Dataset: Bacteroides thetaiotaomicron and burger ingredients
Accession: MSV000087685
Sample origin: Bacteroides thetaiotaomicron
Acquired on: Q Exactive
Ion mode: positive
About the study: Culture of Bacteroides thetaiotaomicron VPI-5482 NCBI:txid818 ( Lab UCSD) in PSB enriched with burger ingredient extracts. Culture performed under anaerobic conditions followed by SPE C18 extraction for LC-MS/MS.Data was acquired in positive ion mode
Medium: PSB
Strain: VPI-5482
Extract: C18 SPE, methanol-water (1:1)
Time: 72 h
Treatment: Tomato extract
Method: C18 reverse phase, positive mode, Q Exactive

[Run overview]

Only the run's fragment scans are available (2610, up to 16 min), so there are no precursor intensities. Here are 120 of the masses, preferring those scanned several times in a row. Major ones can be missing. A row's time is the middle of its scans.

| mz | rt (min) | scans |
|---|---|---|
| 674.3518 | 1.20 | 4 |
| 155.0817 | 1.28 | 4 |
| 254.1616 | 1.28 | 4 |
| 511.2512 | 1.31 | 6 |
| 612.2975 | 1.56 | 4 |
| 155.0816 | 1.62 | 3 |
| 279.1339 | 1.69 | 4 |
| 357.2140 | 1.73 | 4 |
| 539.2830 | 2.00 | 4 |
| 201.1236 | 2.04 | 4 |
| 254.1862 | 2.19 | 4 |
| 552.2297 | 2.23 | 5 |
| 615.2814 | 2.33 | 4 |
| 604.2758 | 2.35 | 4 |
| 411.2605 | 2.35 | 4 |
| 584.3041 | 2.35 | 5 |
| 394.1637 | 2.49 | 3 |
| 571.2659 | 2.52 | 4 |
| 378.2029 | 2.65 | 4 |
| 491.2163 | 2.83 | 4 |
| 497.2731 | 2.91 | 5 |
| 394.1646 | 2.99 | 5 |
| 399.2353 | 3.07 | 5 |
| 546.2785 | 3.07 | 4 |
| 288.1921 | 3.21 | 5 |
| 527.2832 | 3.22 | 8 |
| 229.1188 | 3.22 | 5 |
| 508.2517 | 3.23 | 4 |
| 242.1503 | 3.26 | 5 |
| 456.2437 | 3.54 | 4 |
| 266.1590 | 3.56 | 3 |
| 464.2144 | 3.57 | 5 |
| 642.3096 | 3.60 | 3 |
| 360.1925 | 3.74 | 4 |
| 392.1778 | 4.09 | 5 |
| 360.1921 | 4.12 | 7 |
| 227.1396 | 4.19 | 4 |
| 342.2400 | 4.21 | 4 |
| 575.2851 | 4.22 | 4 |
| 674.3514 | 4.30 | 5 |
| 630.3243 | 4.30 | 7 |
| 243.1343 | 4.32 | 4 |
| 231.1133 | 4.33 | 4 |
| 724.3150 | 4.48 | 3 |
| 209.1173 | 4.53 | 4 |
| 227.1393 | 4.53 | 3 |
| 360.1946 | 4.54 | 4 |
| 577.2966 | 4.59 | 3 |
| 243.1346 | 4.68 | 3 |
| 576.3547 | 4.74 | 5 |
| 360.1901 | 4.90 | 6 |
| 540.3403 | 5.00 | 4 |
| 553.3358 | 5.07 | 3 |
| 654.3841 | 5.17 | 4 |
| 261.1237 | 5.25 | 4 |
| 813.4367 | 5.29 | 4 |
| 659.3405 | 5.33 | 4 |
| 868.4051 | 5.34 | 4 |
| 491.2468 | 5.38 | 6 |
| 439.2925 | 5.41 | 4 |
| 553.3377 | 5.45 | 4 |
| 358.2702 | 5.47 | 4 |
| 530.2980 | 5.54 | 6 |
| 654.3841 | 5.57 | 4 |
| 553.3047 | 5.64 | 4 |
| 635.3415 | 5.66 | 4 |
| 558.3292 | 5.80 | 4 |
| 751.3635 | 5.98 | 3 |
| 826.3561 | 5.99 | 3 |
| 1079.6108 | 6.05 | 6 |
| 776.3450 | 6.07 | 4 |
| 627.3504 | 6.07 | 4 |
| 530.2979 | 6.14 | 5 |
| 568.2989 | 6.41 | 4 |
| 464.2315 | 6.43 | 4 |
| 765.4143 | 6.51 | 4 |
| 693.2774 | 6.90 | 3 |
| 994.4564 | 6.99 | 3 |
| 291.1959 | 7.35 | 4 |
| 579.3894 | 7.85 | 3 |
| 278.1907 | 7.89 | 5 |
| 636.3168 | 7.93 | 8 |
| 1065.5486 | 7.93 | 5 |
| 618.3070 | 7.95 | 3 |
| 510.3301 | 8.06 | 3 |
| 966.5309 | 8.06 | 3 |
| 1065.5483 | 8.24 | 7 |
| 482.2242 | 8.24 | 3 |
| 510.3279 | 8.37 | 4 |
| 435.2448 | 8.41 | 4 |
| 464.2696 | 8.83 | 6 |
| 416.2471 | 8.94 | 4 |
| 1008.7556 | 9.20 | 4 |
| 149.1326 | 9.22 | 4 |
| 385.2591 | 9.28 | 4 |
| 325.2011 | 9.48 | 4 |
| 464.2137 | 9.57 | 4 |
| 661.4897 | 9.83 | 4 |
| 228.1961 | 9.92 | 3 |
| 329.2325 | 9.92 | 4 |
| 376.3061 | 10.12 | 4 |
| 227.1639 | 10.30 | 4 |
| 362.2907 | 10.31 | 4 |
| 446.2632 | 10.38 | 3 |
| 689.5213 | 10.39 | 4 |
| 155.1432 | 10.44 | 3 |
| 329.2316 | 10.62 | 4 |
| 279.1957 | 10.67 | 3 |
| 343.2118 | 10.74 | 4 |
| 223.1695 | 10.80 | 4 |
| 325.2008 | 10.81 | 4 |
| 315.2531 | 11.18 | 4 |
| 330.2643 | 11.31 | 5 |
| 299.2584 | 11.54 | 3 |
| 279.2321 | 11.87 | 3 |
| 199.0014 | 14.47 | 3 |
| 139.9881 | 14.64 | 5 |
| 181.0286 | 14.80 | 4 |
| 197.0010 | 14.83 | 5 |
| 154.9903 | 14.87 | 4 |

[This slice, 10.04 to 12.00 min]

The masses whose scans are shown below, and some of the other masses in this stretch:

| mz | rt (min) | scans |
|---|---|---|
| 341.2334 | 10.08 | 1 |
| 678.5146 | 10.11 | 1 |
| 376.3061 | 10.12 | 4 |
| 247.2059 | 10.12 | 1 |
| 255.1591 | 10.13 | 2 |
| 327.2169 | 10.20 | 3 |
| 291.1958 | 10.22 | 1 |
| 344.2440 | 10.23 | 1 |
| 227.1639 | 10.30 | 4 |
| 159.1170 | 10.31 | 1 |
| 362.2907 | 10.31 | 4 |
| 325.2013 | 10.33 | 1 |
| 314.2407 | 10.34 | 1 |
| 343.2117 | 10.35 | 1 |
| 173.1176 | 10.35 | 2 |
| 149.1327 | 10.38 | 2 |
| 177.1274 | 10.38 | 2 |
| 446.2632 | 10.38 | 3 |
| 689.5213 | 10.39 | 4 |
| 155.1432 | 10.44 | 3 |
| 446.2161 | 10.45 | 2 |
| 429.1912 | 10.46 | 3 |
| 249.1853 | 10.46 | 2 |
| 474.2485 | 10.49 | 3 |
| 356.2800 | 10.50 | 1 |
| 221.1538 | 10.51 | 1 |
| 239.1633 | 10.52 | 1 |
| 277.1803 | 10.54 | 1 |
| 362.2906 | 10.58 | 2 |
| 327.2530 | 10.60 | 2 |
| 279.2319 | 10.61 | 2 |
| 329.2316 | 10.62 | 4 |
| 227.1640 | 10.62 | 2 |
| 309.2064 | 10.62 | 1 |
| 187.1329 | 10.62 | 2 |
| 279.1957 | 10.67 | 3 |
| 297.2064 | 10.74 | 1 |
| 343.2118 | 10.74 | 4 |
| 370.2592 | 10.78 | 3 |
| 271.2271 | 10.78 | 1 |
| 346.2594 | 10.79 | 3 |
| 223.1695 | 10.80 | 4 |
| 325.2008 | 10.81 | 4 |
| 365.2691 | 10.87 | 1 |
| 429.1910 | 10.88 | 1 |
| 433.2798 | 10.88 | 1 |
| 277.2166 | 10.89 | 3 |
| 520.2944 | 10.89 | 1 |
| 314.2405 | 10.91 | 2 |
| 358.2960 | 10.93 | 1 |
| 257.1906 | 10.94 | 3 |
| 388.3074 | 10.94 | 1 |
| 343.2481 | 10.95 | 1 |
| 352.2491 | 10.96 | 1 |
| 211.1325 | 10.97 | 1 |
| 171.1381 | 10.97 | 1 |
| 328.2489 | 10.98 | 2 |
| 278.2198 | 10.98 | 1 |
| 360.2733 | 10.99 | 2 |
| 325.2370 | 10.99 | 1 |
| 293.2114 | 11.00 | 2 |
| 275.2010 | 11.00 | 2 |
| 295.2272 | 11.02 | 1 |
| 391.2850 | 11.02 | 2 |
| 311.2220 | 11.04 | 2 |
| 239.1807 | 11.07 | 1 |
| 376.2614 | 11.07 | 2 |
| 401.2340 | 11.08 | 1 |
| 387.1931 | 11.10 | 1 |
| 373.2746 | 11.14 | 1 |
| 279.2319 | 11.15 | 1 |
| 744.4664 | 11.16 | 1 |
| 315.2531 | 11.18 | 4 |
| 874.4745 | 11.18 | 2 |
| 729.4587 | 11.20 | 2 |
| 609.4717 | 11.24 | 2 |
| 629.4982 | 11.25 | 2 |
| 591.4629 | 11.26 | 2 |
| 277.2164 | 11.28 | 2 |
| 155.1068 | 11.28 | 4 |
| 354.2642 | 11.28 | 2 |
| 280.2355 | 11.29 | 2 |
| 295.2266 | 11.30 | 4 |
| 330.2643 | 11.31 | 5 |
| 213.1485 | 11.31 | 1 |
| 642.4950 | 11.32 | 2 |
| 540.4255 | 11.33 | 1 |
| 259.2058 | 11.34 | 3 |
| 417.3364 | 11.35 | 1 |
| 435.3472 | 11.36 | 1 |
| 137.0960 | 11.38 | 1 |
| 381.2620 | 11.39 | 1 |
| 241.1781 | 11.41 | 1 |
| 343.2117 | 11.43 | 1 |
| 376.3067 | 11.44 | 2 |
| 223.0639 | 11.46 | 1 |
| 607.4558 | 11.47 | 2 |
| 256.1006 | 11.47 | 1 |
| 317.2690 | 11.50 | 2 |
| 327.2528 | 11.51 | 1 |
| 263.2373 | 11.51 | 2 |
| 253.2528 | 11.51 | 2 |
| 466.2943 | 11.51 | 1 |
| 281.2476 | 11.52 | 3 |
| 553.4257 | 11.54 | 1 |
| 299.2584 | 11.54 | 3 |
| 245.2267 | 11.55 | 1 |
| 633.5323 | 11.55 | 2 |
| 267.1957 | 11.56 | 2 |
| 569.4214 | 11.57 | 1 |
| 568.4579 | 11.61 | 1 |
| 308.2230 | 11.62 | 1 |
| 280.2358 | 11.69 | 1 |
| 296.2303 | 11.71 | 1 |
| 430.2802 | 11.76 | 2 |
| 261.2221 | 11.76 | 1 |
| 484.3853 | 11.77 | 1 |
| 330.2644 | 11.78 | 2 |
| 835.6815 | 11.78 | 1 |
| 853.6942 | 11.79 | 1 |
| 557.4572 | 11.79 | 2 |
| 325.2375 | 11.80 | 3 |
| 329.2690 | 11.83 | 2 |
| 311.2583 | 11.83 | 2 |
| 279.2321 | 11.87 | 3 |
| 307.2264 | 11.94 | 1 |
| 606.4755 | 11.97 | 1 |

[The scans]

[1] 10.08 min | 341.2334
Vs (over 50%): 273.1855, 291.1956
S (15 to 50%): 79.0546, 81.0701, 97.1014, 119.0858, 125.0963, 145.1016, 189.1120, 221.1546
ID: Tentative composition C19H33O5+. Confidence 0.50.
Peak formulas, by exact mass:
- 79.0546 C6H7+
- 81.0701 C6H9+
- 97.1014 C7H13+
- 119.0858 C9H11+
- 125.0963 C8H13O+
- 145.1016 C11H13+
- 189.1120 C9H17O4+
- 221.1546 C14H21O2+
- 273.1855 C18H25O2+
- 291.1956 C18H27O3+

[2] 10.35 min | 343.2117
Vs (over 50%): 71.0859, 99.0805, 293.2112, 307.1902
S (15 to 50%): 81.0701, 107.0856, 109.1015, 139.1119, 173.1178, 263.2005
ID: Ion formula C18H31O6+; adduct and structure open. Confidence 0.96.
Peak formulas, by exact mass:
- 71.0859 C5H11+
- 81.0701 C6H9+
- 99.0805 C6H11O+
- 107.0856 C8H11+
- 109.1015 C8H13+
- 139.1119 C9H15O+
- 173.1178 C9H17O3+
- 263.2005 C17H27O2+
- 307.1902 C18H27O4+

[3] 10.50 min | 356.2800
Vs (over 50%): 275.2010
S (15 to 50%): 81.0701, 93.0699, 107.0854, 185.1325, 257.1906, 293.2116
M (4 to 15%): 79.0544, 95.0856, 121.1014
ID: Tentative composition C20H38NO4+. Confidence 0.90.
Peak formulas, by exact mass:
- 79.0544 C6H7+
- 81.0701 C6H9+
- 93.0699 C7H9+
- 95.0856 C7H11+
- 107.0854 C8H11+
- 121.1014 C9H13+
- 185.1325 C14H17+
- 257.1906 C18H25O+
- 275.2010 C18H27O2+
- 293.2116 C18H29O3+

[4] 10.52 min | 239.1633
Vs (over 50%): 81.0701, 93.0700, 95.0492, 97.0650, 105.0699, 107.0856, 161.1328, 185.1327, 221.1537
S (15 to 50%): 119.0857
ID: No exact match. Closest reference: FA 18:2;O3 ([M+H-2H2O]+ 293.2111), shifted by -54.0470 (-C4H6). That gives C14H23O3+. The link is tentative.
Peak formulas, by exact mass:
- 81.0701 C6H9+
- 93.0700 C7H9+
- 95.0492 C6H7O+
- 97.0650 C6H9O+
- 105.0699 C8H9+
- 107.0856 C8H11+
- 119.0857 C9H11+
- 161.1328 C12H17+
- 185.1327 C14H17+
- 221.1537 C14H21O2+

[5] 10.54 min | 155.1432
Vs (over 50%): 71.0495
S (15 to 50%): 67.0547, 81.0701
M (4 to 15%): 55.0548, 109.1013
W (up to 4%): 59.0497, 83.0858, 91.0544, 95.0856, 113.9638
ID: Ion formula C10H19O+; adduct and structure open. Confidence 1.00.
Peak formulas, by exact mass:
- 55.0548 C4H7+
- 67.0547 C5H7+
- 71.0495 C4H7O+
- 81.0701 C6H9+
- 109.1013 C8H13+

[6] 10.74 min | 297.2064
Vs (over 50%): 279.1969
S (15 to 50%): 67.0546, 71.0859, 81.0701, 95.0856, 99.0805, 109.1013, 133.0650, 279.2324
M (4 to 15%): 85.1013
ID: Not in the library, but it fragments like FA 18:3;O offset by +1.9793 = +O -CH2. So [M+H]+ of C17H28O4. The link is tentative.
Peak formulas, by exact mass:
- 67.0546 C5H7+
- 71.0859 C5H11+
- 81.0701 C6H9+
- 85.1013 C6H13+
- 95.0856 C7H11+
- 99.0805 C6H11O+
- 109.1013 C8H13+
- 133.0650 C9H9O+
- 279.1969 C17H27O3+

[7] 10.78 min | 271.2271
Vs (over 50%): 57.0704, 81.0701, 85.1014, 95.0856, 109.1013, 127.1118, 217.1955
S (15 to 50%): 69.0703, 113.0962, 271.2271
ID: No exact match. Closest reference: 9,10-Dihydroxystearic acid, CCCCCCCCC(O)C(O)CCCCCCCC(=O)O ([M+H-H2O]+ 299.2581), shifted by -28.0313 (-C2H4). That gives C16H31O3+. The link is tentative.
Peak formulas, by exact mass:
- 57.0704 C4H9+
- 69.0703 C5H9+
- 81.0701 C6H9+
- 85.1014 C6H13+
- 95.0856 C7H11+
- 109.1013 C8H13+
- 113.0962 C7H13O+
- 127.1118 C8H15O+
- 217.1955 C16H25+
- 271.2271 C16H31O3+ precursor

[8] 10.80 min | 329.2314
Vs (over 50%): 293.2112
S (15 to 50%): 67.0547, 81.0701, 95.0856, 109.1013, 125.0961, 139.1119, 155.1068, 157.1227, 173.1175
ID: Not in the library, but it fragments like FA 18:2;O offset by +31.9898 = +O2. So [M+H]+ of C18H32O5. Treat the relationship as a lead only.
Peak formulas, by exact mass:
- 67.0547 C5H7+
- 81.0701 C6H9+
- 95.0856 C7H11+
- 109.1013 C8H13+
- 125.0961 C8H13O+
- 139.1119 C9H15O+
- 155.1068 C9H15O2+
- 293.2112 C18H29O3+

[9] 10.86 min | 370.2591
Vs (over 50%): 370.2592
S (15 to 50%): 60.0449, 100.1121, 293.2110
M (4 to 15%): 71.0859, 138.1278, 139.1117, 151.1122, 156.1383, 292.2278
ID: Ion formula C20H36NO5+; adduct and structure open. Confidence 0.94.
Peak formulas, by exact mass:
- 60.0449 C2H6NO+
- 71.0859 C5H11+
- 100.1121 C6H14N+
- 138.1278 C9H16N+
- 139.1117 C9H15O+
- 151.1122 C10H15O+
- 156.1383 C9H18NO+
- 292.2278 C18H30NO2+
- 293.2110 C18H29O3+
- 370.2592 C20H36NO5+ precursor

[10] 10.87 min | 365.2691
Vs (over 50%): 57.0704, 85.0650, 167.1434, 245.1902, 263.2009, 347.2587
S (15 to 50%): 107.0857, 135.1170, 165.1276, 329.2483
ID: Ion formula C22H37O4+; adduct and structure open. Confidence 0.92.
Peak formulas, by exact mass:
- 57.0704 C4H9+
- 85.0650 C5H9O+
- 107.0857 C8H11+
- 135.1170 C10H15+
- 165.1276 C11H17O+
- 167.1434 C11H19O+
- 245.1902 C17H25O+
- 263.2009 C17H27O2+
- 329.2483 C22H33O2+
- 347.2587 C22H35O3+

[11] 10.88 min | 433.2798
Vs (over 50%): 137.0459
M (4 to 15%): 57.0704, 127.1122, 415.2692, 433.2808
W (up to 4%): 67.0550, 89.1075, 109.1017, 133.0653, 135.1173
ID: Tentative composition C23H37N4O4+. Confidence 0.61.
Peak formulas, by exact mass:
- 57.0704 C4H9+
- 127.1122 C8H15O+
- 137.0459 C5H5N4O+
- 415.2692 C23H35N4O3+
- 433.2808 C23H37N4O4+ precursor

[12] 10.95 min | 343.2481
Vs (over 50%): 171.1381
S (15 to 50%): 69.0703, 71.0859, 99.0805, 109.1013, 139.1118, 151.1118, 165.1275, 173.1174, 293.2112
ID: A weak lead: FA 18:2;O3 methyl ester, C19H34O5, [M+H]+. Confidence 0.59.
Peak formulas, by exact mass:
- 69.0703 C5H9+
- 71.0859 C5H11+
- 99.0805 C6H11O+
- 109.1013 C8H13+
- 139.1118 C9H15O+
- 151.1118 C10H15O+
- 165.1275 C11H17O+
- 171.1381 C10H19O2+
- 173.1174 C9H17O3+
- 293.2112 C18H29O3+

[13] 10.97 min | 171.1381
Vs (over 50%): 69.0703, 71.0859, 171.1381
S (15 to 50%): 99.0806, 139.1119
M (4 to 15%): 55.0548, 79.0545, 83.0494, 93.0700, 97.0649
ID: Ion formula C10H19O2+; adduct and structure open. Confidence 1.00.
Peak formulas, by exact mass:
- 55.0548 C4H7+
- 69.0703 C5H9+
- 71.0859 C5H11+
- 79.0545 C6H7+
- 83.0494 C5H7O+
- 93.0700 C7H9+
- 97.0649 C6H9O+
- 99.0806 C6H11O+
- 139.1119 C9H15O+
- 171.1381 C10H19O2+ precursor

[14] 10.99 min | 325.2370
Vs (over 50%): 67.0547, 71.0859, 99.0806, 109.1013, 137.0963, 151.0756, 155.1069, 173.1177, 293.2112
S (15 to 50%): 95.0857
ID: Comes out with scan 12, and the two masses fit one molecule, C19H34O5, as [M+H]+ there and [M+H-H2O]+ here. The ion is then C19H33O4+.
Peak formulas, by exact mass:
- 67.0547 C5H7+
- 71.0859 C5H11+
- 95.0857 C7H11+
- 99.0806 C6H11O+
- 109.1013 C8H13+
- 137.0963 C9H13O+
- 151.0756 C9H11O2+
- 155.1069 C9H15O2+
- 173.1177 C9H17O3+
- 293.2112 C18H29O3+

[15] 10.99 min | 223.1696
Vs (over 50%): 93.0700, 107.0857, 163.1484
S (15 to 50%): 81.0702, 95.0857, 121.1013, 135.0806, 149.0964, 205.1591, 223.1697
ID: Ion formula C14H23O2+; adduct and structure open. Confidence 1.00.
Peak formulas, by exact mass:
- 81.0702 C6H9+
- 93.0700 C7H9+
- 95.0857 C7H11+
- 107.0857 C8H11+
- 121.1013 C9H13+
- 135.0806 C9H11O+
- 149.0964 C10H13O+
- 163.1484 C12H19+
- 205.1591 C14H21O+
- 223.1697 C14H23O2+ precursor

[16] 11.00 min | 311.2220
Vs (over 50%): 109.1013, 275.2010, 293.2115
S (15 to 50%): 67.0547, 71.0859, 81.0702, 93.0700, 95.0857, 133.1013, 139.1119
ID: Ion formula C18H31O4+; adduct and structure open. Confidence 1.00.
Peak formulas, by exact mass:
- 67.0547 C5H7+
- 71.0859 C5H11+
- 81.0702 C6H9+
- 93.0700 C7H9+
- 95.0857 C7H11+
- 109.1013 C8H13+
- 133.1013 C10H13+
- 139.1119 C9H15O+
- 275.2010 C18H27O2+
- 293.2115 C18H29O3+

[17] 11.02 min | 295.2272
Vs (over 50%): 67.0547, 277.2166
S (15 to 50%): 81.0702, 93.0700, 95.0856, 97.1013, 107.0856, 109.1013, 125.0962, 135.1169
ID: Ion formula C18H31O3+; adduct and structure open. Confidence 1.00.
Peak formulas, by exact mass:
- 67.0547 C5H7+
- 81.0702 C6H9+
- 93.0700 C7H9+
- 95.0856 C7H11+
- 97.1013 C7H13+
- 107.0856 C8H11+
- 109.1013 C8H13+
- 125.0962 C8H13O+
- 135.1169 C10H15+
- 277.2166 C18H29O2+

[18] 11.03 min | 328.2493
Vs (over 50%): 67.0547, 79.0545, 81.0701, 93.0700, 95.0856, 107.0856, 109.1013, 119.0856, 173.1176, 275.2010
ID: Likely formula C18H30O4 ([M+NH4]+, ion C18H34NO4+). Confidence 0.97.
Peak formulas, by exact mass:
- 67.0547 C5H7+
- 79.0545 C6H7+
- 81.0701 C6H9+
- 93.0700 C7H9+
- 95.0856 C7H11+
- 107.0856 C8H11+
- 109.1013 C8H13+
- 119.0856 C9H11+
- 173.1176 C9H17O3+
- 275.2010 C18H27O2+

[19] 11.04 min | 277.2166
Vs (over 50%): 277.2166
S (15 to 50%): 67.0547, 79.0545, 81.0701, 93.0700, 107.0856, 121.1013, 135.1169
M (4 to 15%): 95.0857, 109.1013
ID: Ion formula C18H29O2+; adduct and structure open. Confidence 1.00.
Peak formulas, by exact mass:
- 67.0547 C5H7+
- 79.0545 C6H7+
- 81.0701 C6H9+
- 93.0700 C7H9+
- 95.0857 C7H11+
- 107.0856 C8H11+
- 109.1013 C8H13+
- 121.1013 C9H13+
- 135.1169 C10H15+
- 277.2166 C18H29O2+ precursor

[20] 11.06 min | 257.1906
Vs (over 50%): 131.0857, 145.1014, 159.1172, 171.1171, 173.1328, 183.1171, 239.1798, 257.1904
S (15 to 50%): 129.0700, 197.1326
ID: Ion formula C18H25O+; adduct and structure open. Confidence 1.00.
Peak formulas, by exact mass:
- 129.0700 C10H9+
- 131.0857 C10H11+
- 145.1014 C11H13+
- 159.1172 C12H15+
- 171.1171 C13H15+
- 173.1328 C13H17+
- 183.1171 C14H15+
- 197.1326 C15H17+
- 239.1798 C18H23+
- 257.1904 C18H25O+ precursor

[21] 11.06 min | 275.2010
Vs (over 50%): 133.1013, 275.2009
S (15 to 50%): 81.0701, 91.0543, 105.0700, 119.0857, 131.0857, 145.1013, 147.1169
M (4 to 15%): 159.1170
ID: Ion formula C18H27O2+; adduct and structure open. Possibly formed in the source. Confidence 1.00.
Peak formulas, by exact mass:
- 81.0701 C6H9+
- 91.0543 C7H7+
- 105.0700 C8H9+
- 119.0857 C9H11+
- 131.0857 C10H11+
- 133.1013 C10H13+
- 145.1013 C11H13+
- 147.1169 C11H15+
- 159.1170 C12H15+
- 275.2009 C18H27O2+ precursor

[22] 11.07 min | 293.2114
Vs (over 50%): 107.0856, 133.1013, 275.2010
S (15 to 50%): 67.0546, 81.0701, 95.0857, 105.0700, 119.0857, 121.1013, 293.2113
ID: Ion formula C18H29O3+; adduct and structure open. Confidence 1.00.
Peak formulas, by exact mass:
- 67.0546 C5H7+
- 81.0701 C6H9+
- 95.0857 C7H11+
- 105.0700 C8H9+
- 107.0856 C8H11+
- 119.0857 C9H11+
- 121.1013 C9H13+
- 133.1013 C10H13+
- 275.2010 C18H27O2+
- 293.2113 C18H29O3+ precursor

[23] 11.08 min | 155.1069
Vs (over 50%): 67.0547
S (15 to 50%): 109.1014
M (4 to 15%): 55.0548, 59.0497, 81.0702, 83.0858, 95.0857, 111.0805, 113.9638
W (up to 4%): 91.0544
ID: Ion formula C9H15O2+; adduct and structure open. Confidence 1.00.
Peak formulas, by exact mass:
- 55.0548 C4H7+
- 59.0497 C3H7O+
- 67.0547 C5H7+
- 81.0702 C6H9+
- 83.0858 C6H11+
- 95.0857 C7H11+
- 109.1014 C8H13+
- 111.0805 C7H11O+

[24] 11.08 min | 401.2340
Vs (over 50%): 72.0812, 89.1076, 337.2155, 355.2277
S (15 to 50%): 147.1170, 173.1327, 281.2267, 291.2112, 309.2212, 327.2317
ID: Mass differences fit CH2O2 to 355.2277. Small ions: 173.1327 C13H17+, 147.1170 C11H15+, 89.1076 C4H13N2+, 72.0812 C4H10N+. Formula: undetermined. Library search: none.

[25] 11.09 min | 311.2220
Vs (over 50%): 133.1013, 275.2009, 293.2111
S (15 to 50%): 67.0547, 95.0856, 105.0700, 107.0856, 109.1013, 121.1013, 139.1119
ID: Ion formula C18H31O4+; adduct and structure open. Confidence 1.00.
Peak formulas, by exact mass:
- 67.0547 C5H7+
- 95.0856 C7H11+
- 105.0700 C8H9+
- 107.0856 C8H11+
- 109.1013 C8H13+
- 121.1013 C9H13+
- 133.1013 C10H13+
- 139.1119 C9H15O+
- 275.2009 C18H27O2+
- 293.2111 C18H29O3+

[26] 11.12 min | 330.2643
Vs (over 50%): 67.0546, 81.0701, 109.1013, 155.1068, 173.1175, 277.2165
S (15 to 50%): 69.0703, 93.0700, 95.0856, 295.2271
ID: Ion formula C18H36NO4+; adduct and structure open. Confidence 1.00.
Peak formulas, by exact mass:
- 67.0546 C5H7+
- 69.0703 C5H9+
- 81.0701 C6H9+
- 93.0700 C7H9+
- 95.0856 C7H11+
- 109.1013 C8H13+
- 155.1068 C9H15O2+
- 173.1175 C9H17O3+
- 277.2165 C18H29O2+
- 295.2271 C18H31O3+

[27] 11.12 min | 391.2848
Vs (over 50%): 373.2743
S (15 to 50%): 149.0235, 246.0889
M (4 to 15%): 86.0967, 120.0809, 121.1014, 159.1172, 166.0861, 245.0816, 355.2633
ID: Tentative composition C24H39O4+. Confidence 0.74.
Peak formulas, by exact mass:
- 121.1014 C9H13+
- 149.0235 C8H5O3+
- 159.1172 C12H15+
- 355.2633 C24H35O2+
- 373.2743 C24H37O3+

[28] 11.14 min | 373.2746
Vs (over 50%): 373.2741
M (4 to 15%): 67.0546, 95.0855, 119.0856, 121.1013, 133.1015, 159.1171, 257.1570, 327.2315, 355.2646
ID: Ion formula C24H37O3+; adduct and structure open. Confidence 0.99.
Peak formulas, by exact mass:
- 67.0546 C5H7+
- 95.0855 C7H11+
- 119.0856 C9H11+
- 121.1013 C9H13+
- 133.1015 C10H13+
- 159.1171 C12H15+
- 327.2315 C22H31O2+
- 355.2646 C24H35O2+
- 373.2741 C24H37O3+ precursor

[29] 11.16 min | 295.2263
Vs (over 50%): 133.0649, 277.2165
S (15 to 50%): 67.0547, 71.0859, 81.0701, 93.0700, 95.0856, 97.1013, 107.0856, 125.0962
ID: Ion formula C18H31O3+; adduct and structure open. Confidence 1.00.
Peak formulas, by exact mass:
- 67.0547 C5H7+
- 71.0859 C5H11+
- 81.0701 C6H9+
- 93.0700 C7H9+
- 95.0856 C7H11+
- 97.1013 C7H13+
- 107.0856 C8H11+
- 125.0962 C8H13O+
- 133.0649 C9H9O+
- 277.2165 C18H29O2+

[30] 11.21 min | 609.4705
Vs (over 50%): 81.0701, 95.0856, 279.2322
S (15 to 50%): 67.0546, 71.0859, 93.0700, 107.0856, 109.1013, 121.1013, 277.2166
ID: Tentative composition C36H65O7+. Another ion of the same compound would help confirm this. Confidence 0.58.
Peak formulas, by exact mass:
- 67.0546 C5H7+
- 71.0859 C5H11+
- 81.0701 C6H9+
- 93.0700 C7H9+
- 95.0856 C7H11+
- 107.0856 C8H11+
- 109.1013 C8H13+
- 121.1013 C9H13+
- 277.2166 C18H29O2+
- 279.2322 C18H31O2+

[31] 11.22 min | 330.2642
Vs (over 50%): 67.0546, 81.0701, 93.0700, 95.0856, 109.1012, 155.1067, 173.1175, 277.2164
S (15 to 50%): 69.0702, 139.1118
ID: Ion formula C18H36NO4+; adduct and structure open. Confidence 1.00.
Peak formulas, by exact mass:
- 67.0546 C5H7+
- 69.0702 C5H9+
- 81.0701 C6H9+
- 93.0700 C7H9+
- 95.0856 C7H11+
- 109.1012 C8H13+
- 139.1118 C9H15O+
- 155.1067 C9H15O2+
- 173.1175 C9H17O3+
- 277.2164 C18H29O2+

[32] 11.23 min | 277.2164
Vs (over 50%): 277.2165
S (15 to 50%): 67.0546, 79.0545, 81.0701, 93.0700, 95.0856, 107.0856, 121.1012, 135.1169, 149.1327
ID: Ion formula C18H29O2+; adduct and structure open. Confidence 1.00.
Peak formulas, by exact mass:
- 67.0546 C5H7+
- 79.0545 C6H7+
- 81.0701 C6H9+
- 93.0700 C7H9+
- 95.0856 C7H11+
- 107.0856 C8H11+
- 121.1012 C9H13+
- 135.1169 C10H15+
- 149.1327 C11H17+
- 277.2165 C18H29O2+ precursor

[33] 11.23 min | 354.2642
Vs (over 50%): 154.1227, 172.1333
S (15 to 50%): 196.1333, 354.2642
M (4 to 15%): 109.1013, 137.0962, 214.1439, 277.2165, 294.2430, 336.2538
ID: Ion formula C20H36NO4+; adduct and structure open. Confidence 0.98.
Peak formulas, by exact mass:
- 109.1013 C8H13+
- 137.0962 C9H13O+
- 154.1227 C9H16NO+
- 172.1333 C9H18NO2+
- 196.1333 C11H18NO2+
- 214.1439 C11H20NO3+
- 277.2165 C18H29O2+
- 294.2430 C18H32NO2+
- 336.2538 C20H34NO3+
- 354.2642 C20H36NO4+ precursor

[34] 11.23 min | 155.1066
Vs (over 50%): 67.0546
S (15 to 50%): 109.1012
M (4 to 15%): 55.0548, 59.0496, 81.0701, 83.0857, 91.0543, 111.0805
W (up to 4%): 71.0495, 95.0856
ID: Ion formula C9H15O2+; adduct and structure open. Confidence 1.00.
Peak formulas, by exact mass:
- 55.0548 C4H7+
- 59.0496 C3H7O+
- 67.0546 C5H7+
- 81.0701 C6H9+
- 83.0857 C6H11+
- 91.0543 C7H7+
- 109.1012 C8H13+
- 111.0805 C7H11O+

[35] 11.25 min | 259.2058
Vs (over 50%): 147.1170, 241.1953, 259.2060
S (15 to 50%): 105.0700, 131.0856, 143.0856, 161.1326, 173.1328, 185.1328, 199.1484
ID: Ion formula C18H27O+; adduct and structure open. Confidence 1.00.
Peak formulas, by exact mass:
- 105.0700 C8H9+
- 131.0856 C10H11+
- 143.0856 C11H11+
- 147.1170 C11H15+
- 161.1326 C12H17+
- 173.1328 C13H17+
- 185.1328 C14H17+
- 199.1484 C15H19+
- 241.1953 C18H25+
- 259.2060 C18H27O+ precursor

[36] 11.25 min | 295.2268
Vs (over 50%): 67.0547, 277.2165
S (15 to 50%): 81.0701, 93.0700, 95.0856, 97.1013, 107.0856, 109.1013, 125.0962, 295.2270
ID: Ion formula C18H31O3+; adduct and structure open. Confidence 1.00.
Peak formulas, by exact mass:
- 67.0547 C5H7+
- 81.0701 C6H9+
- 93.0700 C7H9+
- 95.0856 C7H11+
- 97.1013 C7H13+
- 107.0856 C8H11+
- 109.1013 C8H13+
- 125.0962 C8H13O+
- 277.2165 C18H29O2+
- 295.2270 C18H31O3+ precursor

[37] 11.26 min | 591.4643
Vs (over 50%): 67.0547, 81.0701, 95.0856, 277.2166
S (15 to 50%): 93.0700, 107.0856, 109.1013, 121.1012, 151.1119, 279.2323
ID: Ion formula C36H63O6+; adduct and structure open. Confidence 0.99.
Peak formulas, by exact mass:
- 67.0547 C5H7+
- 81.0701 C6H9+
- 93.0700 C7H9+
- 95.0856 C7H11+
- 107.0856 C8H11+
- 109.1013 C8H13+
- 121.1012 C9H13+
- 151.1119 C10H15O+
- 277.2166 C18H29O2+
- 279.2323 C18H31O2+

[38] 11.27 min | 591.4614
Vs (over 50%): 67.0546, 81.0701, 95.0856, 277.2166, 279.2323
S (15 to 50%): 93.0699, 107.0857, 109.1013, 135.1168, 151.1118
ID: Ion formula C36H63O6+; adduct and structure open. Confidence 0.99.
Peak formulas, by exact mass:
- 67.0546 C5H7+
- 81.0701 C6H9+
- 93.0699 C7H9+
- 95.0856 C7H11+
- 107.0857 C8H11+
- 109.1013 C8H13+
- 135.1168 C10H15+
- 151.1118 C10H15O+
- 277.2166 C18H29O2+
- 279.2323 C18H31O2+

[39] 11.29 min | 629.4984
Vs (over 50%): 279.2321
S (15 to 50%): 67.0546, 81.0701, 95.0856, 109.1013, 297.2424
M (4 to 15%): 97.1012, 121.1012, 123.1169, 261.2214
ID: Ion formula C36H69O8+; adduct and structure open. Confidence 0.99.
Peak formulas, by exact mass:
- 67.0546 C5H7+
- 81.0701 C6H9+
- 95.0856 C7H11+
- 97.1012 C7H13+
- 109.1013 C8H13+
- 121.1012 C9H13+
- 123.1169 C9H15+
- 261.2214 C18H29O+
- 279.2321 C18H31O2+
- 297.2424 C18H33O3+

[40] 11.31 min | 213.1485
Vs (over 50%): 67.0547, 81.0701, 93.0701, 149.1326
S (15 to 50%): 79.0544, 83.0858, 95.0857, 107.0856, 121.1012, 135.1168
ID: Ion formula C12H21O3+; adduct and structure open. Confidence 1.00.
Ranked candidates for C12H22O4 [M+H-H2O]+:
- Dodecanedioic acid, O=C(O)CCCCCCCCCCC(=O)O 0.13
- none of these 0.87
Peak formulas, by exact mass:
- 67.0547 C5H7+
- 79.0544 C6H7+
- 81.0701 C6H9+
- 83.0858 C6H11+
- 93.0701 C7H9+
- 95.0857 C7H11+
- 107.0856 C8H11+
- 121.1012 C9H13+
- 135.1168 C10H15+
- 149.1326 C11H17+

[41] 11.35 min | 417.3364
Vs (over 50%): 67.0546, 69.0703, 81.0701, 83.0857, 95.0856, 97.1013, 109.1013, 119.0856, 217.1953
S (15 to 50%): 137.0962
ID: Ion formula C27H45O3+; adduct and structure open. Confidence 1.00.
Peak formulas, by exact mass:
- 67.0546 C5H7+
- 69.0703 C5H9+
- 81.0701 C6H9+
- 83.0857 C6H11+
- 95.0856 C7H11+
- 97.1013 C7H13+
- 109.1013 C8H13+
- 119.0856 C9H11+
- 137.0962 C9H13O+
- 217.1953 C16H25+

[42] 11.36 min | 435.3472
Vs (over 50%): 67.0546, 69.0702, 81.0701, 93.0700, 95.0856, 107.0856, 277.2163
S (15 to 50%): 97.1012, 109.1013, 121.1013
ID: Ion formula C27H47O4+; adduct and structure open. Confidence 0.97.
Peak formulas, by exact mass:
- 67.0546 C5H7+
- 69.0702 C5H9+
- 81.0701 C6H9+
- 93.0700 C7H9+
- 95.0856 C7H11+
- 97.1012 C7H13+
- 107.0856 C8H11+
- 109.1013 C8H13+
- 121.1013 C9H13+
- 277.2163 C18H29O2+

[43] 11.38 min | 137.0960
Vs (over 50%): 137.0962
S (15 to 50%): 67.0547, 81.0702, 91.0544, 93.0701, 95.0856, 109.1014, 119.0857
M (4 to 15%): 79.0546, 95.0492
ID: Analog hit: 10-Hydroxydecanoic acid | O=C(O)CCCCCCCCCO | [M+H-2H2O]+ | delta -16.0313 | -CH4. Ion formula C9H13O+. The link is tentative.
Peak formulas, by exact mass:
- 67.0547 C5H7+
- 79.0546 C6H7+
- 81.0702 C6H9+
- 91.0544 C7H7+
- 93.0701 C7H9+
- 95.0492 C6H7O+
- 95.0856 C7H11+
- 109.1014 C8H13+
- 119.0857 C9H11+
- 137.0962 C9H13O+ precursor

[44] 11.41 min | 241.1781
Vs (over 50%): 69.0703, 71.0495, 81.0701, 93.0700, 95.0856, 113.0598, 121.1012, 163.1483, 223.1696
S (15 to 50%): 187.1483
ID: Small ions: 163.1483 C12H19+, 121.1012 C9H13+, 113.0598 C6H9O2+, 95.0856 C7H11+, 93.0700 C7H9+. Formula: undetermined. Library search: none.

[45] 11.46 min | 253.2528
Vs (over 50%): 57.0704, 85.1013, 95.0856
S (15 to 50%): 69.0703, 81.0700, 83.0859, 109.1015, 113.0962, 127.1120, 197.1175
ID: Ion formula C17H33O+; adduct and structure open. Confidence 0.98.
Peak formulas, by exact mass:
- 57.0704 C4H9+
- 69.0703 C5H9+
- 81.0700 C6H9+
- 83.0859 C6H11+
- 85.1013 C6H13+
- 95.0856 C7H11+
- 109.1015 C8H13+
- 113.0962 C7H13O+
- 127.1120 C8H15O+

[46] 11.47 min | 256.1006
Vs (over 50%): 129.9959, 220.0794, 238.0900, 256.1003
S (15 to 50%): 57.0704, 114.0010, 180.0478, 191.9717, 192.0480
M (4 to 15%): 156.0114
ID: Likely formula C12H17NO3S ([M+H]+, ion C12H18NO3S+). Confidence 0.70.
Peak formulas, by exact mass:
- 57.0704 C4H9+
- 114.0010 C4H4NOS+
- 129.9959 C4H4NO2S+
- 156.0114 C6H6NO2S+
- 180.0478 C9H10NOS+
- 192.0480 C10H10NOS+
- 220.0794 C12H14NOS+
- 238.0900 C12H16NO2S+
- 256.1003 C12H18NO3S+ precursor

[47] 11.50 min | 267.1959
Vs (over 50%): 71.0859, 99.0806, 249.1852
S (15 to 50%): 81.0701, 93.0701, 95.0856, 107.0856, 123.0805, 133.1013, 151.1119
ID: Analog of FA 18:2;O; mass difference -30.0470, -C2H6. That gives C16H26O3 ([M+H]+). The scaffold is a hypothesis.
Peak formulas, by exact mass:
- 71.0859 C5H11+
- 81.0701 C6H9+
- 93.0701 C7H9+
- 95.0856 C7H11+
- 99.0806 C6H11O+
- 107.0856 C8H11+
- 123.0805 C8H11O+
- 133.1013 C10H13+
- 151.1119 C10H15O+
- 249.1852 C16H25O2+

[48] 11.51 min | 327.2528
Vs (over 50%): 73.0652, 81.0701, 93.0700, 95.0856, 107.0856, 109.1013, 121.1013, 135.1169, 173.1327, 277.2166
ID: Likely formula C19H34O4 ([M+H]+, ion C19H35O4+). Confidence 0.80.
Peak formulas, by exact mass:
- 73.0652 C4H9O+
- 81.0701 C6H9+
- 93.0700 C7H9+
- 95.0856 C7H11+
- 107.0856 C8H11+
- 109.1013 C8H13+
- 121.1013 C9H13+
- 135.1169 C10H15+
- 173.1327 C13H17+
- 277.2166 C18H29O2+

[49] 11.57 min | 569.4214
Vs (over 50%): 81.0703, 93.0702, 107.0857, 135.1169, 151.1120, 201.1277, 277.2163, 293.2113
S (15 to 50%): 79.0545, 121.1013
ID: Tentative formulas, best first: C36H57O5+ 0.84. If C36H57O5+: assigned product ions: 293.2113 C18H29O3+, 277.2163 C18H29O2+, 201.1277 C14H17O+, 151.1120 C10H15O+, 135.1169 C10H15+, 121.1013 C9H13+, 107.0857 C8H11+, 93.0702 C7H9+, 81.0703 C6H9+, 79.0545 C6H7+. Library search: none. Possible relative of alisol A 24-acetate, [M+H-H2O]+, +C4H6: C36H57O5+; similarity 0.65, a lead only.

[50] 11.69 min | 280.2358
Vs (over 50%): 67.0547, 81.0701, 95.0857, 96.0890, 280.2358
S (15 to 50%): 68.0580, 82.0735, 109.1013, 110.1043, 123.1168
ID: Ion formula C18H31O2+; adduct and structure open. The selected precursor is its M+1 isotope peak. Confidence 0.98.

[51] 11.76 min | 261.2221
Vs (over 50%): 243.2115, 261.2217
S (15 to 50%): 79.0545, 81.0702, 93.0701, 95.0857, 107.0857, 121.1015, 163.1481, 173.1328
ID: A weak lead: FA 18:3, C18H30O2, [M+H-H2O]+. Confidence 0.53.
Peak formulas, by exact mass:
- 79.0545 C6H7+
- 81.0702 C6H9+
- 93.0701 C7H9+
- 95.0857 C7H11+
- 107.0857 C8H11+
- 121.1015 C9H13+
- 163.1481 C12H19+
- 173.1328 C13H17+
- 243.2115 C18H27+
- 261.2217 C18H29O+ precursor

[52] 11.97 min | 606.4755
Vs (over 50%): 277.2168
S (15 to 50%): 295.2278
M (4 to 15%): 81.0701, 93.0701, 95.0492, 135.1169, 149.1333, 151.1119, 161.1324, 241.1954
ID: A weak lead: FA 18:3;O, C18H30O3, [2M+NH4]+. Another ion of the same compound would help confirm this. Confidence 0.64.
Peak formulas, by exact mass:
- 81.0701 C6H9+
- 93.0701 C7H9+
- 95.0492 C6H7O+
- 135.1169 C10H15+
- 149.1333 C11H17+
- 151.1119 C10H15O+
- 161.1324 C12H17+
- 241.1954 C18H25+
- 277.2168 C18H29O2+
- 295.2278 C18H31O3+

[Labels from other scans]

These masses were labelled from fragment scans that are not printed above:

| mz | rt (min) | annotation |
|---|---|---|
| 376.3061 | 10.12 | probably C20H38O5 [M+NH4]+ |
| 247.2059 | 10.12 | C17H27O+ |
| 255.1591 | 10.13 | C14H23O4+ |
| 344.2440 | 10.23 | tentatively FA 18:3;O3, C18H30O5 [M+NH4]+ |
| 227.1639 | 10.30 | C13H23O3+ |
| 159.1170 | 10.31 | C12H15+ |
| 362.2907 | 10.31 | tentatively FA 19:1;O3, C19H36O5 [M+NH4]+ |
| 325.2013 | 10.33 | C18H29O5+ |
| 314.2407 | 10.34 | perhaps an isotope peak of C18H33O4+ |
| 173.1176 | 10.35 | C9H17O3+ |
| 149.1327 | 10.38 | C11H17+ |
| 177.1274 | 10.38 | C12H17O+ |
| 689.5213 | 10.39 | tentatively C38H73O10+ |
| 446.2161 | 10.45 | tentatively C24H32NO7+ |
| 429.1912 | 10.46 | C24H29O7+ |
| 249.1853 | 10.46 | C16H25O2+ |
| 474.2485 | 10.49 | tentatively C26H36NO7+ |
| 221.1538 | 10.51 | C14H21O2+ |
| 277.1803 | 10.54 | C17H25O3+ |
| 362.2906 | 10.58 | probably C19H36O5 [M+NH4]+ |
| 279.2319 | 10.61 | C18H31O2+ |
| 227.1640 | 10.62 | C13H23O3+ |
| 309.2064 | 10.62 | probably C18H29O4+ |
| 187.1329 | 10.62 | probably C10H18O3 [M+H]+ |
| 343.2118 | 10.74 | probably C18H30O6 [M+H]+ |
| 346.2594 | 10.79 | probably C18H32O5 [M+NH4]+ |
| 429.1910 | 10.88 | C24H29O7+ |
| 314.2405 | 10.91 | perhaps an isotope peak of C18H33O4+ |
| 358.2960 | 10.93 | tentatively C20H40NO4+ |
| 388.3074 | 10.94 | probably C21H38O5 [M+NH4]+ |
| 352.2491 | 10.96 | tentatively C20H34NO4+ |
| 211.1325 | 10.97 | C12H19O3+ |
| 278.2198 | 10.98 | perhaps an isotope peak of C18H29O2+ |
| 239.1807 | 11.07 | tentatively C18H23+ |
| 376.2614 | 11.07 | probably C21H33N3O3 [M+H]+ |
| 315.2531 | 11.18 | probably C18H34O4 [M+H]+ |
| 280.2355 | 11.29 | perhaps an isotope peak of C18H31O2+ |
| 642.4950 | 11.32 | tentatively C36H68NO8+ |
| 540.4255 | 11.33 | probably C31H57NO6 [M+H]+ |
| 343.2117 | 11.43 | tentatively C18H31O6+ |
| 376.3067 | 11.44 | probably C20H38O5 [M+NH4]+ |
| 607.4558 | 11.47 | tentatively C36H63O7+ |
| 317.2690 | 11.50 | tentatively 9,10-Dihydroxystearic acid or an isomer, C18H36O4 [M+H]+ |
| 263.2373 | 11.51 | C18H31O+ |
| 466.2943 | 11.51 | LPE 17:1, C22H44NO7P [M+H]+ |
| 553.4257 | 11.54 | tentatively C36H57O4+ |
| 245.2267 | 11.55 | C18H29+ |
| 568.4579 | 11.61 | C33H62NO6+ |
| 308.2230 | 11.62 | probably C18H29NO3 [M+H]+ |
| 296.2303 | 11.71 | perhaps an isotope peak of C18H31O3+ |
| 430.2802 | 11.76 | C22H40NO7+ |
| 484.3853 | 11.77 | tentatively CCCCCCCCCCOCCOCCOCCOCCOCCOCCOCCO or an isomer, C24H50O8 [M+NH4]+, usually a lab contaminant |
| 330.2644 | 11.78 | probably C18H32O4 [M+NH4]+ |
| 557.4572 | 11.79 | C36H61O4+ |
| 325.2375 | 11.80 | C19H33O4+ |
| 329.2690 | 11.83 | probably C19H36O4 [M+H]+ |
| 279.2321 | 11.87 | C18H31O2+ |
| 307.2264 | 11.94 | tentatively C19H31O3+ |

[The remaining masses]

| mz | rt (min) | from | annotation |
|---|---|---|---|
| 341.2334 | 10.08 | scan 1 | tentatively C19H33O5+ |
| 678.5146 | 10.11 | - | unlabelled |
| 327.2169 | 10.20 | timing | probably [M+H]+ of the molecule that gives 344.2440 (tentatively FA 18:3;O3) |
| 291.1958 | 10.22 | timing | probably [M+H-2H2O]+ of the molecule that gives 344.2440 (tentatively FA 18:3;O3) |
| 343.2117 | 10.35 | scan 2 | C18H31O6+ |
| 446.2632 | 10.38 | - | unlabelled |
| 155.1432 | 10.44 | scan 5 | C10H19O+ |
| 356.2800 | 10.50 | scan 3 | tentatively C20H38NO4+ |
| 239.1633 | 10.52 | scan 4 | C14H23O3+ |
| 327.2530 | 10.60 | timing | probably [M+H-H2O]+ of the molecule that gives 362.2906 (C19H36O5) |
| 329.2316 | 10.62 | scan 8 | probably C18H32O5 [M+H]+ |
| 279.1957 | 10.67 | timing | probably [M+H-H2O]+ of the molecule that gives 297.2064 (C17H28O4) |
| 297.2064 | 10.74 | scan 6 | probably C17H28O4 [M+H]+ |
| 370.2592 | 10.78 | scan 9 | C20H36NO5+ |
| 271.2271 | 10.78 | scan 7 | C16H31O3+ |
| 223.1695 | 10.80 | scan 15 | C14H23O2+ |
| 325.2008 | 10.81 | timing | probably [M+H-H2O]+ of the molecule that gives 343.2118 (C18H30O6) |
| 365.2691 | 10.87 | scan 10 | C22H37O4+ |
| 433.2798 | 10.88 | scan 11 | tentatively C23H37N4O4+ |
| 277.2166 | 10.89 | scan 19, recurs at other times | C18H29O2+ (perhaps background, or a peak's tail) |
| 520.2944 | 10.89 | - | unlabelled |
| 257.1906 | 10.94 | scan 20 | C18H25O+ |
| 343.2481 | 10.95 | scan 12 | tentatively FA 18:2;O3 methyl ester, C19H34O5 [M+H]+ |
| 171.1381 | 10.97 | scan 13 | C10H19O2+ |
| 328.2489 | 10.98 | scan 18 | probably C18H30O4 [M+NH4]+ |
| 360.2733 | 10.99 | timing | probably [M+NH4]+ of the molecule that gives 343.2481 (tentatively FA 18:2;O3 methyl ester) |
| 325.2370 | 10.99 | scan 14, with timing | probably [M+H-H2O]+ of the molecule that gives 343.2481 (tentatively FA 18:2;O3 methyl ester) |
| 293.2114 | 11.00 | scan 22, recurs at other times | C18H29O3+ (perhaps background, or a peak's tail) |
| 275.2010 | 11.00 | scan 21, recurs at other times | C18H27O2+ (perhaps background, or a peak's tail) |
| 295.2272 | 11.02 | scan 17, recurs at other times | C18H31O3+ (perhaps background, or a peak's tail) |
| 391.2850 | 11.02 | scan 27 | tentatively C24H39O4+ |
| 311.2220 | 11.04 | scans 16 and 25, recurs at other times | C18H31O4+ (perhaps background, or a peak's tail) |
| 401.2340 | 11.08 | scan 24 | unlabelled |
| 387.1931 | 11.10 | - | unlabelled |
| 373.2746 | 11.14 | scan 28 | C24H37O3+ |
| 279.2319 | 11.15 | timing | probably [M+H-2H2O]+ of the molecule that gives 315.2531 (C18H34O4) |
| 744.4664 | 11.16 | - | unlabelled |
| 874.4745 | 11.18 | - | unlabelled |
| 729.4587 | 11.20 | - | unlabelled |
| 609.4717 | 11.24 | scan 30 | tentatively C36H65O7+ |
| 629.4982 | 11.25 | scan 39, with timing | probably [2M+H]+ of the molecule that gives 315.2531 (C18H34O4) |
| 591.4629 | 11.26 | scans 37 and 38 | C36H63O6+ |
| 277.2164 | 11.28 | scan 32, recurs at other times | C18H29O2+ (perhaps background, or a peak's tail) |
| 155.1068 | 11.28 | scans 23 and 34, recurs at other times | C9H15O2+ (perhaps background, or a peak's tail) |
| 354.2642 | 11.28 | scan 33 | C20H36NO4+ |
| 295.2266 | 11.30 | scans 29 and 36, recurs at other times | C18H31O3+ (perhaps background, or a peak's tail) |
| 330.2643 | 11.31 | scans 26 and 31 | C18H36NO4+ |
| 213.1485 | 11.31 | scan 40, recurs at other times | C12H21O3+ (perhaps background, or a peak's tail) |
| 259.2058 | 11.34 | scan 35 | C18H27O+ |
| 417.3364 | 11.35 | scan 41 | C27H45O3+ |
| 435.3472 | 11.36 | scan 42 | C27H47O4+ |
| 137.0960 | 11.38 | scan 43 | C9H13O+ |
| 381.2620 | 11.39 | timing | probably [M+Na]+ of the molecule that gives 376.3067 (C20H38O5) |
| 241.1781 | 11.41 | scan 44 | unlabelled |
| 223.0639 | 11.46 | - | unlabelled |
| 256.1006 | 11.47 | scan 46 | probably C12H17NO3S [M+H]+ |
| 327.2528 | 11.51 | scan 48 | probably C19H34O4 [M+H]+ |
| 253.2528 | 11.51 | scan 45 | C17H33O+ |
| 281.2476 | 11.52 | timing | probably [M+H-2H2O]+ of the molecule that gives 317.2690 (tentatively 9,10-Dihydroxystearic acid or an isomer) |
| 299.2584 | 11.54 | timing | probably [M+H-H2O]+ of the molecule that gives 317.2690 (tentatively 9,10-Dihydroxystearic acid or an isomer) |
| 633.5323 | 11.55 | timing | probably [2M+H]+ of the molecule that gives 317.2690 (tentatively 9,10-Dihydroxystearic acid or an isomer) |
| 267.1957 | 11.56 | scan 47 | probably C16H26O3 [M+H]+ |
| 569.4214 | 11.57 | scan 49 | unlabelled |
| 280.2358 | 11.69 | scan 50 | perhaps an isotope peak of C18H31O2+ |
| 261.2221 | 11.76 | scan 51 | tentatively FA 18:3, C18H30O2 [M+H-H2O]+ |
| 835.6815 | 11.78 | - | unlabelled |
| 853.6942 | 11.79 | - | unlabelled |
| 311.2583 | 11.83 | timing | probably [M+H-H2O]+ of the molecule that gives 329.2690 (C19H36O4) |
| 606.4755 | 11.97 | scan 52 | tentatively FA 18:3;O, C18H30O3 [2M+NH4]+ |

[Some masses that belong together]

- At 10.23 min, 3 masses probably come from one molecule, tentatively FA 18:3;O3 (C18H30O5): 344.2440 [M+NH4]+, 327.2169 [M+H]+ and 291.1958 [M+H-2H2O]+.
- At 10.58 min, 2 masses probably come from one molecule, C19H36O5: 362.2906 [M+NH4]+ and 327.2530 [M+H-H2O]+.
- At 10.74 min, 2 masses probably come from one molecule, C17H28O4: 297.2064 [M+H]+ and 279.1957 [M+H-H2O]+.
- At 10.74 min, 2 masses probably come from one molecule, C18H30O6: 343.2118 [M+H]+ and 325.2008 [M+H-H2O]+.
- At 10.95 min, 3 masses probably come from one molecule, tentatively FA 18:2;O3 methyl ester (C19H34O5): 343.2481 [M+H]+, 360.2733 [M+NH4]+ and 325.2370 [M+H-H2O]+.
- At 11.18 min, 3 masses probably come from one molecule, C18H34O4: 315.2531 [M+H]+, 279.2319 [M+H-2H2O]+ and 629.4982 [2M+H]+.
- At 11.44 min, 2 masses probably come from one molecule, C20H38O5: 376.3067 [M+NH4]+ and 381.2620 [M+Na]+.
- At 11.50 min, 4 masses probably come from one molecule, tentatively 9,10-Dihydroxystearic acid or an isomer (C18H36O4): 317.2690 [M+H]+, 299.2584 [M+H-H2O]+, 281.2476 [M+H-2H2O]+ and 633.5323 [2M+H]+.
- At 11.83 min, 2 masses probably come from one molecule, C19H36O4: 329.2690 [M+H]+ and 311.2583 [M+H-H2O]+.